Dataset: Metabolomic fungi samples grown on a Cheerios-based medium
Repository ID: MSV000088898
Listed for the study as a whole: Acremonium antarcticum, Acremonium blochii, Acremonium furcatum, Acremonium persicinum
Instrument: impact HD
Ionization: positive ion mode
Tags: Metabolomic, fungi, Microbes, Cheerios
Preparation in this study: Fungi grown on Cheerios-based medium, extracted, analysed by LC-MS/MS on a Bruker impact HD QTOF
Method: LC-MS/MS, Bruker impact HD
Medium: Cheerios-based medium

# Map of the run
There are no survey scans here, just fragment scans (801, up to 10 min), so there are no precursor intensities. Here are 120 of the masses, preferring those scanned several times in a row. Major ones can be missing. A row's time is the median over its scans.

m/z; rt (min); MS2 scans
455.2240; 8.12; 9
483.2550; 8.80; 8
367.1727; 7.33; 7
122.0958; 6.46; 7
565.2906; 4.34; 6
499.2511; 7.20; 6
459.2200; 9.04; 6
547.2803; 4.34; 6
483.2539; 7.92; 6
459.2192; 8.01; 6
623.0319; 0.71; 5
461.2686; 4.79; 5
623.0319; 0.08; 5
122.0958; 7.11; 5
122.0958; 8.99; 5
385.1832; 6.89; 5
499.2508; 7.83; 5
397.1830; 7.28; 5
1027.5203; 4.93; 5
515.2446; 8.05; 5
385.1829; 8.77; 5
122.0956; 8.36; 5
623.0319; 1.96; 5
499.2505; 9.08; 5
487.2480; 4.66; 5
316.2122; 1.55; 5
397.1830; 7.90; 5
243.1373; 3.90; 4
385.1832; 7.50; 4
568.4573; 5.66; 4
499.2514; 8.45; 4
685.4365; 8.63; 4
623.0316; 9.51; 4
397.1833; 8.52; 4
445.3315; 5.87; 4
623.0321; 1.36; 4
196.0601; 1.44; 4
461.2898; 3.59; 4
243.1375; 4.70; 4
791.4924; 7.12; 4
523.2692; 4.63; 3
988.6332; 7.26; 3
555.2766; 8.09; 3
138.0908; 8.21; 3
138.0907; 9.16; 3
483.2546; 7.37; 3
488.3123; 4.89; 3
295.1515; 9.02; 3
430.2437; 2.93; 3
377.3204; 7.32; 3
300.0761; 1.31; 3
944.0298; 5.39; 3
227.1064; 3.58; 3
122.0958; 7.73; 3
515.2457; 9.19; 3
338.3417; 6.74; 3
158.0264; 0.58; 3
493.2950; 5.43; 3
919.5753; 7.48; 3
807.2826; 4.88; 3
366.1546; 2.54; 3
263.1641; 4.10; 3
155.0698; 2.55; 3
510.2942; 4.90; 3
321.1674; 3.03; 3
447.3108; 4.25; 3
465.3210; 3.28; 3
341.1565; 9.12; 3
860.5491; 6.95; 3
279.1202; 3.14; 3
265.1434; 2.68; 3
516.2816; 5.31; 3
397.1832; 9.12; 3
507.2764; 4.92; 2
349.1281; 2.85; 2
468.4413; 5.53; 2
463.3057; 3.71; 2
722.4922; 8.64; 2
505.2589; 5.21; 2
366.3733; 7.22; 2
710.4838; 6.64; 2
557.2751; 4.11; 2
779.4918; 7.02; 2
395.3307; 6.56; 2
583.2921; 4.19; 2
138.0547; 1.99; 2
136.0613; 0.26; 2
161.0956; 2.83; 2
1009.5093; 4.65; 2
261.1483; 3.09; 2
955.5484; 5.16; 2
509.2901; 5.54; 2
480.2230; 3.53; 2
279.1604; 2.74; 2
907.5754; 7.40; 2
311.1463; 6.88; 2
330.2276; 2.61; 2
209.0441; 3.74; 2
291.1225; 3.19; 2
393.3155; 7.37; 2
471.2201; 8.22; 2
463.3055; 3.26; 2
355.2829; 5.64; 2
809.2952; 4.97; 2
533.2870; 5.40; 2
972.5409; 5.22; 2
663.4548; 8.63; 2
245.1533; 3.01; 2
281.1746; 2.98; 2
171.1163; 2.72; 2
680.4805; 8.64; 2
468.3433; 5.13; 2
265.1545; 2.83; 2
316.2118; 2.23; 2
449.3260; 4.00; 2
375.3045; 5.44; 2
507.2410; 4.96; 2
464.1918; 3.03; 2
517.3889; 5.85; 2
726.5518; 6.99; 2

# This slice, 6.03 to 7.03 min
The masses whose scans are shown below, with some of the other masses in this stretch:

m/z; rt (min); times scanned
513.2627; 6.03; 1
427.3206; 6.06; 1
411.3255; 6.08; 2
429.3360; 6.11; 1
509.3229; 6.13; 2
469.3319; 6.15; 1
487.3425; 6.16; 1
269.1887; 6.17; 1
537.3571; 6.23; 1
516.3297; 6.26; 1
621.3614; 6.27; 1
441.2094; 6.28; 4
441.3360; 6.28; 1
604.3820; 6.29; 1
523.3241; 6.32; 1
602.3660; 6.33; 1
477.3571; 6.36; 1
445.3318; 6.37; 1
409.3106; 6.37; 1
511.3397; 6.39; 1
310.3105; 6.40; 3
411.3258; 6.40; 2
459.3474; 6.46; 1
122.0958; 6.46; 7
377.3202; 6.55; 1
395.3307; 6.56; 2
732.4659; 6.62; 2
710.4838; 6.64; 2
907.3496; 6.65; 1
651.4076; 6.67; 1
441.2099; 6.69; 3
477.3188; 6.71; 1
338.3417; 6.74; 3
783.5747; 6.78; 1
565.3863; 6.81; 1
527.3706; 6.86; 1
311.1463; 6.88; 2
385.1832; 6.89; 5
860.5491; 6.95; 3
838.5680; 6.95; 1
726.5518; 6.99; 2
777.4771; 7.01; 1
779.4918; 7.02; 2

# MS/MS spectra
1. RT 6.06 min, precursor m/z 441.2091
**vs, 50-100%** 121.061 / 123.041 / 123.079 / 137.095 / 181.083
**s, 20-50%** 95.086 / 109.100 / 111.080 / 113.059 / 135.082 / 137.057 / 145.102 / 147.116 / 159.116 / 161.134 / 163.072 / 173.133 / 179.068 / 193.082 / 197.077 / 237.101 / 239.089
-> C20H34NaO9+; most likely C20H34O9 as [M+Na]+. No structure assigned. A better scan would help confirm this.

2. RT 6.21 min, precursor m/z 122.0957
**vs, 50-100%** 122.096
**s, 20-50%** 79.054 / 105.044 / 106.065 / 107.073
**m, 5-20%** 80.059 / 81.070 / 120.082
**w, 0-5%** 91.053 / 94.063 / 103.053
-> C8H12N+; most likely C8H11N as [M+H]+. No structure assigned.
Candidates for C8H11N [M+H]+, with the chance of each:
2,4,6-Trimethylpyridine, Cc1cc(C)nc(C)c1 (0.21)
3,5-Xylidine, Cc1cc(C)cc(N)c1 (0.04)
2,3-Xylidine, Cc1cccc(N)c1C (0.03)
2,4-Dimethylaniline, Cc1ccc(N)c(C)c1 (0.03)
other (0.69)

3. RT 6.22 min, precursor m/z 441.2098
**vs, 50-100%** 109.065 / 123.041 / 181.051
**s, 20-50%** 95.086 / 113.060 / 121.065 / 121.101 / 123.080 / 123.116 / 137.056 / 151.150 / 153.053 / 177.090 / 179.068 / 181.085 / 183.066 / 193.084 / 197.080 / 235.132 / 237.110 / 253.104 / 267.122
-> Best ion formula, uncertain: C20H34NaO9+.

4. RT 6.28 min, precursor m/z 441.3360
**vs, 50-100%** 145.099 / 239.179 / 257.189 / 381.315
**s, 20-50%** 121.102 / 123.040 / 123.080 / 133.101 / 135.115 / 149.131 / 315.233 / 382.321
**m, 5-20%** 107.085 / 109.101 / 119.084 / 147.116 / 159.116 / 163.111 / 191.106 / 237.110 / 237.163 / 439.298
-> Best ion formula, uncertain: C29H45O3+.

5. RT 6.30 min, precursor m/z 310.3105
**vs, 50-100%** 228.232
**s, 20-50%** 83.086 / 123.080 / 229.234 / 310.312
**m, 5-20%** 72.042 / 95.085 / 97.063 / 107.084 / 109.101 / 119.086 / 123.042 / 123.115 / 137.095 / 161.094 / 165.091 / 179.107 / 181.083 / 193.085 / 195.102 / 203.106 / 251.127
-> Best ion formula, uncertain: C20H40NO+.
Candidates for C20H39NO [M+H]+, with the chance of each:
N-cyclohexyltetradecanamide, CCCCCCCCCCCCCC(=O)NC1CCCCC1 (0.21)
other (0.79)

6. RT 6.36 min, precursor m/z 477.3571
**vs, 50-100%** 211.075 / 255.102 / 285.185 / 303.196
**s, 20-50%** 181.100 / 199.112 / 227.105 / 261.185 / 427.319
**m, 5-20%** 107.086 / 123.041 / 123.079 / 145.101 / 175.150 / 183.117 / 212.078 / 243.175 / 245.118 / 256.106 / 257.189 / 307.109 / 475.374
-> Best ion formula, uncertain: C29H49O5+.

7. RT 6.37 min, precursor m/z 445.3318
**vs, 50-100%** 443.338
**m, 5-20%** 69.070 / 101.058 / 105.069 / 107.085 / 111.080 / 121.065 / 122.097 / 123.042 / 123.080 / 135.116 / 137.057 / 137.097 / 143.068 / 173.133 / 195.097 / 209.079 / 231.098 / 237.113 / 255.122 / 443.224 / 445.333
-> Best ion formula, uncertain: C28H45O4+. Some main peaks are unassigned, so the spectrum may be mixed.

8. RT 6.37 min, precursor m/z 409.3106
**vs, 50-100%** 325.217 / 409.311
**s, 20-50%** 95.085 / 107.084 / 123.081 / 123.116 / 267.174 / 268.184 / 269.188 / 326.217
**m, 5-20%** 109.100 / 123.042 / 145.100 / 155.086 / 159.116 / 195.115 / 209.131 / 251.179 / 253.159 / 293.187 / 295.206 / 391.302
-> Best ion formula, uncertain: C28H41O2+. Class: Steroids and steroid derivatives.

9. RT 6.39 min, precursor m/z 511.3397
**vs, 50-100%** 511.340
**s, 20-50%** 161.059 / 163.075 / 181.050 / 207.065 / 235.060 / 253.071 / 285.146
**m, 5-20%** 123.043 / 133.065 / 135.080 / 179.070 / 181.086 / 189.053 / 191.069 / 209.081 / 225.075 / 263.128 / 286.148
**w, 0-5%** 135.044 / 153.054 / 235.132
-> Candidate ion formulas, none certain: C25H52O8P+ 0.28; C32H47O5+ 0.24.

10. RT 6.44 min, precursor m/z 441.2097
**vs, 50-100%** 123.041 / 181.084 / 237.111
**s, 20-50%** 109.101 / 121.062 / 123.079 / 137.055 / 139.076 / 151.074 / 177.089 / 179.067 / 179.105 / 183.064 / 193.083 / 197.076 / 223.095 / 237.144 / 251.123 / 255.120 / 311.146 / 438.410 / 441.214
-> C20H34NaO9+; most likely C20H34O9 as [M+Na]+. No structure assigned. A better scan would help confirm this.

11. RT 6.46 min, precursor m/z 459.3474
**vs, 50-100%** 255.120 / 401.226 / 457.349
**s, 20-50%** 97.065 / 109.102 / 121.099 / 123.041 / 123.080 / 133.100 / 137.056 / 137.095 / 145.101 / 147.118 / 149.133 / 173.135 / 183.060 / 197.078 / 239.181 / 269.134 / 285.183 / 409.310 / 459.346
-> Best ion formula, uncertain: C29H47O4+.

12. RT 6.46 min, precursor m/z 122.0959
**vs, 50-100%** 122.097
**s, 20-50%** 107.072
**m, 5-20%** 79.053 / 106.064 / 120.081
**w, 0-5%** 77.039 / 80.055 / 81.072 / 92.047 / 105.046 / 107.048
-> C8H12N+; most likely C8H11N as [M+H]+. No structure assigned. Class: Pyridines and derivatives. A better scan would help confirm this.
Candidates for C8H11N [M+H]+, with the chance of each:
2,4,6-Trimethylpyridine, Cc1cc(C)nc(C)c1 (0.31)
2,3,6-trimethylpyridine, Cc1ccc(C)c(C)n1 (0.03)
other (0.66)

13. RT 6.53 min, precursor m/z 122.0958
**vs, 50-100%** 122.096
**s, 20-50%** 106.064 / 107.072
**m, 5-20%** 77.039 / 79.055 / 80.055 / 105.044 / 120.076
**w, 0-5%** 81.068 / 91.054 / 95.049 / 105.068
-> C8H12N+; most likely C8H11N as [M+H]+. No structure assigned.
Candidates for C8H11N [M+H]+, with the chance of each:
2,4,6-Trimethylpyridine, Cc1cc(C)nc(C)c1 (0.21)
3,5-Xylidine, Cc1cc(C)cc(N)c1 (0.04)
2,3-Xylidine, Cc1cccc(N)c1C (0.03)
2,4-Dimethylaniline, Cc1ccc(N)c(C)c1 (0.03)
other (0.69)

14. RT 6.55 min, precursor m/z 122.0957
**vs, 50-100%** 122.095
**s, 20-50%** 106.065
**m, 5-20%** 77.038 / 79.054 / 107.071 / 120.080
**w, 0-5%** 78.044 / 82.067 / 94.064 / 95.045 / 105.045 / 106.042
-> C8H12N+; most likely C8H11N as [M+H]+. No structure assigned.
Candidates for C8H11N [M+H]+, with the chance of each:
2,4,6-Trimethylpyridine, Cc1cc(C)nc(C)c1 (0.21)
3,5-Xylidine, Cc1cc(C)cc(N)c1 (0.04)
2,3-Xylidine, Cc1cccc(N)c1C (0.03)
2,4-Dimethylaniline, Cc1ccc(N)c(C)c1 (0.03)
other (0.69)

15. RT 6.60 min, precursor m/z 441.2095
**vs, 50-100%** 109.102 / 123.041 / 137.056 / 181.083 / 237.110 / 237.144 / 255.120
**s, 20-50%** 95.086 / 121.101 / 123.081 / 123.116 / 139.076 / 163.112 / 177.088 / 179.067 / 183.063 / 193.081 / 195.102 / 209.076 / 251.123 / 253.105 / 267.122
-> C20H34NaO9+; most likely C20H34O9 as [M+Na]+. No structure assigned. A better scan would help confirm this.

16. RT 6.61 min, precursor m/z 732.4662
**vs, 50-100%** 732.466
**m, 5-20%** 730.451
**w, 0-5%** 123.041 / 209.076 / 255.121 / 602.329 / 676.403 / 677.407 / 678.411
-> Candidate ion formulas, none certain: C39H67NNaO10+ 0.24. Losses from the precursor: C4H8 to 676.403.

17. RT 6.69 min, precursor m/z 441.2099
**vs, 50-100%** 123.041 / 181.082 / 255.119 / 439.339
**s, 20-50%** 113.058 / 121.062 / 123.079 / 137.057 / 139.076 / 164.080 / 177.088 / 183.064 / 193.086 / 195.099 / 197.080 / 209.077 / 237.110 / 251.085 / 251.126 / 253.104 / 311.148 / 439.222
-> C20H34NaO9+; most likely C20H34O9 as [M+Na]+. No structure assigned. A better scan would help confirm this.

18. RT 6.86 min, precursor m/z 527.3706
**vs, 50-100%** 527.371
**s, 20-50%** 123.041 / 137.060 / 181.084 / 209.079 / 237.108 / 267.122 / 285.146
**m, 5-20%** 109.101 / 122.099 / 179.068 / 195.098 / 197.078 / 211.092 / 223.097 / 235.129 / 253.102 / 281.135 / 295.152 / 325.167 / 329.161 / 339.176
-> Fragments with one fitting formula: 109.101 C8H13+.

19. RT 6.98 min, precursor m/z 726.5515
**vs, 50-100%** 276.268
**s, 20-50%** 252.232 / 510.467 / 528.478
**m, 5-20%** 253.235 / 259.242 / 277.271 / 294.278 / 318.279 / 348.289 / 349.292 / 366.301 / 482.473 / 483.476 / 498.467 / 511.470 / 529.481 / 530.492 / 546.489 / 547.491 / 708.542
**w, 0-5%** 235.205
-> Lipid HexCer 35:3;O3 (C41H75NO9, [M+H]+); chains and positions are not fixed.

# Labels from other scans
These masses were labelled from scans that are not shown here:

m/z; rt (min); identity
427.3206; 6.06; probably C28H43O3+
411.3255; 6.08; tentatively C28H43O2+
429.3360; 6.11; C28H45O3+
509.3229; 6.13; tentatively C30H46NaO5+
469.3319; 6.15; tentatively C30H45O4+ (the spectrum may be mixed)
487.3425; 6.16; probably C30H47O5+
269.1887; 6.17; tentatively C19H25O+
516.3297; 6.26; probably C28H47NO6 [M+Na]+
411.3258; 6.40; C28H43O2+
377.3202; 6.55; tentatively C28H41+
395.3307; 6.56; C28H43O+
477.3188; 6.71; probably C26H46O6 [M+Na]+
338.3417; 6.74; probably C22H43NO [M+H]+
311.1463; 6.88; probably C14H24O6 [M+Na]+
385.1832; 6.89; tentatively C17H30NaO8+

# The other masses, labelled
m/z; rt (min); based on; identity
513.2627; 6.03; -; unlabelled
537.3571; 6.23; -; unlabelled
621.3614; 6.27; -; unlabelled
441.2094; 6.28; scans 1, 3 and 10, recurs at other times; probably C20H34O9 [M+Na]+ (perhaps background, or a peak's tail)
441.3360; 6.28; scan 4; tentatively C29H45O3+
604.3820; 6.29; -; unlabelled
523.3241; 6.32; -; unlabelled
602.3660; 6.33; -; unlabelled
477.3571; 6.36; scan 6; tentatively C29H49O5+
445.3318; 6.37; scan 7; tentatively C28H45O4+ (the spectrum may be mixed)
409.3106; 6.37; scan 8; tentatively C28H41O2+
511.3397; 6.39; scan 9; unlabelled
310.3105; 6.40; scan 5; tentatively C20H40NO+
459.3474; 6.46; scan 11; tentatively C29H47O4+
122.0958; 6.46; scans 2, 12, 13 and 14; probably C8H11N [M+H]+
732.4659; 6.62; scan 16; unlabelled
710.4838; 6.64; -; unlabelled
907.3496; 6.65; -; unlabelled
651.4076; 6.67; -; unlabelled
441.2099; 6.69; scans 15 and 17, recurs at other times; probably C20H34O9 [M+Na]+ (perhaps background, or a peak's tail)
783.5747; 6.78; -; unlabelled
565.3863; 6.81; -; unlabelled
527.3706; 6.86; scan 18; unlabelled
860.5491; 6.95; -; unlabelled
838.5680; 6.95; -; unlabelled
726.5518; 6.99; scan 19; HexCer 35:3;O3, C41H75NO9 [M+H]+
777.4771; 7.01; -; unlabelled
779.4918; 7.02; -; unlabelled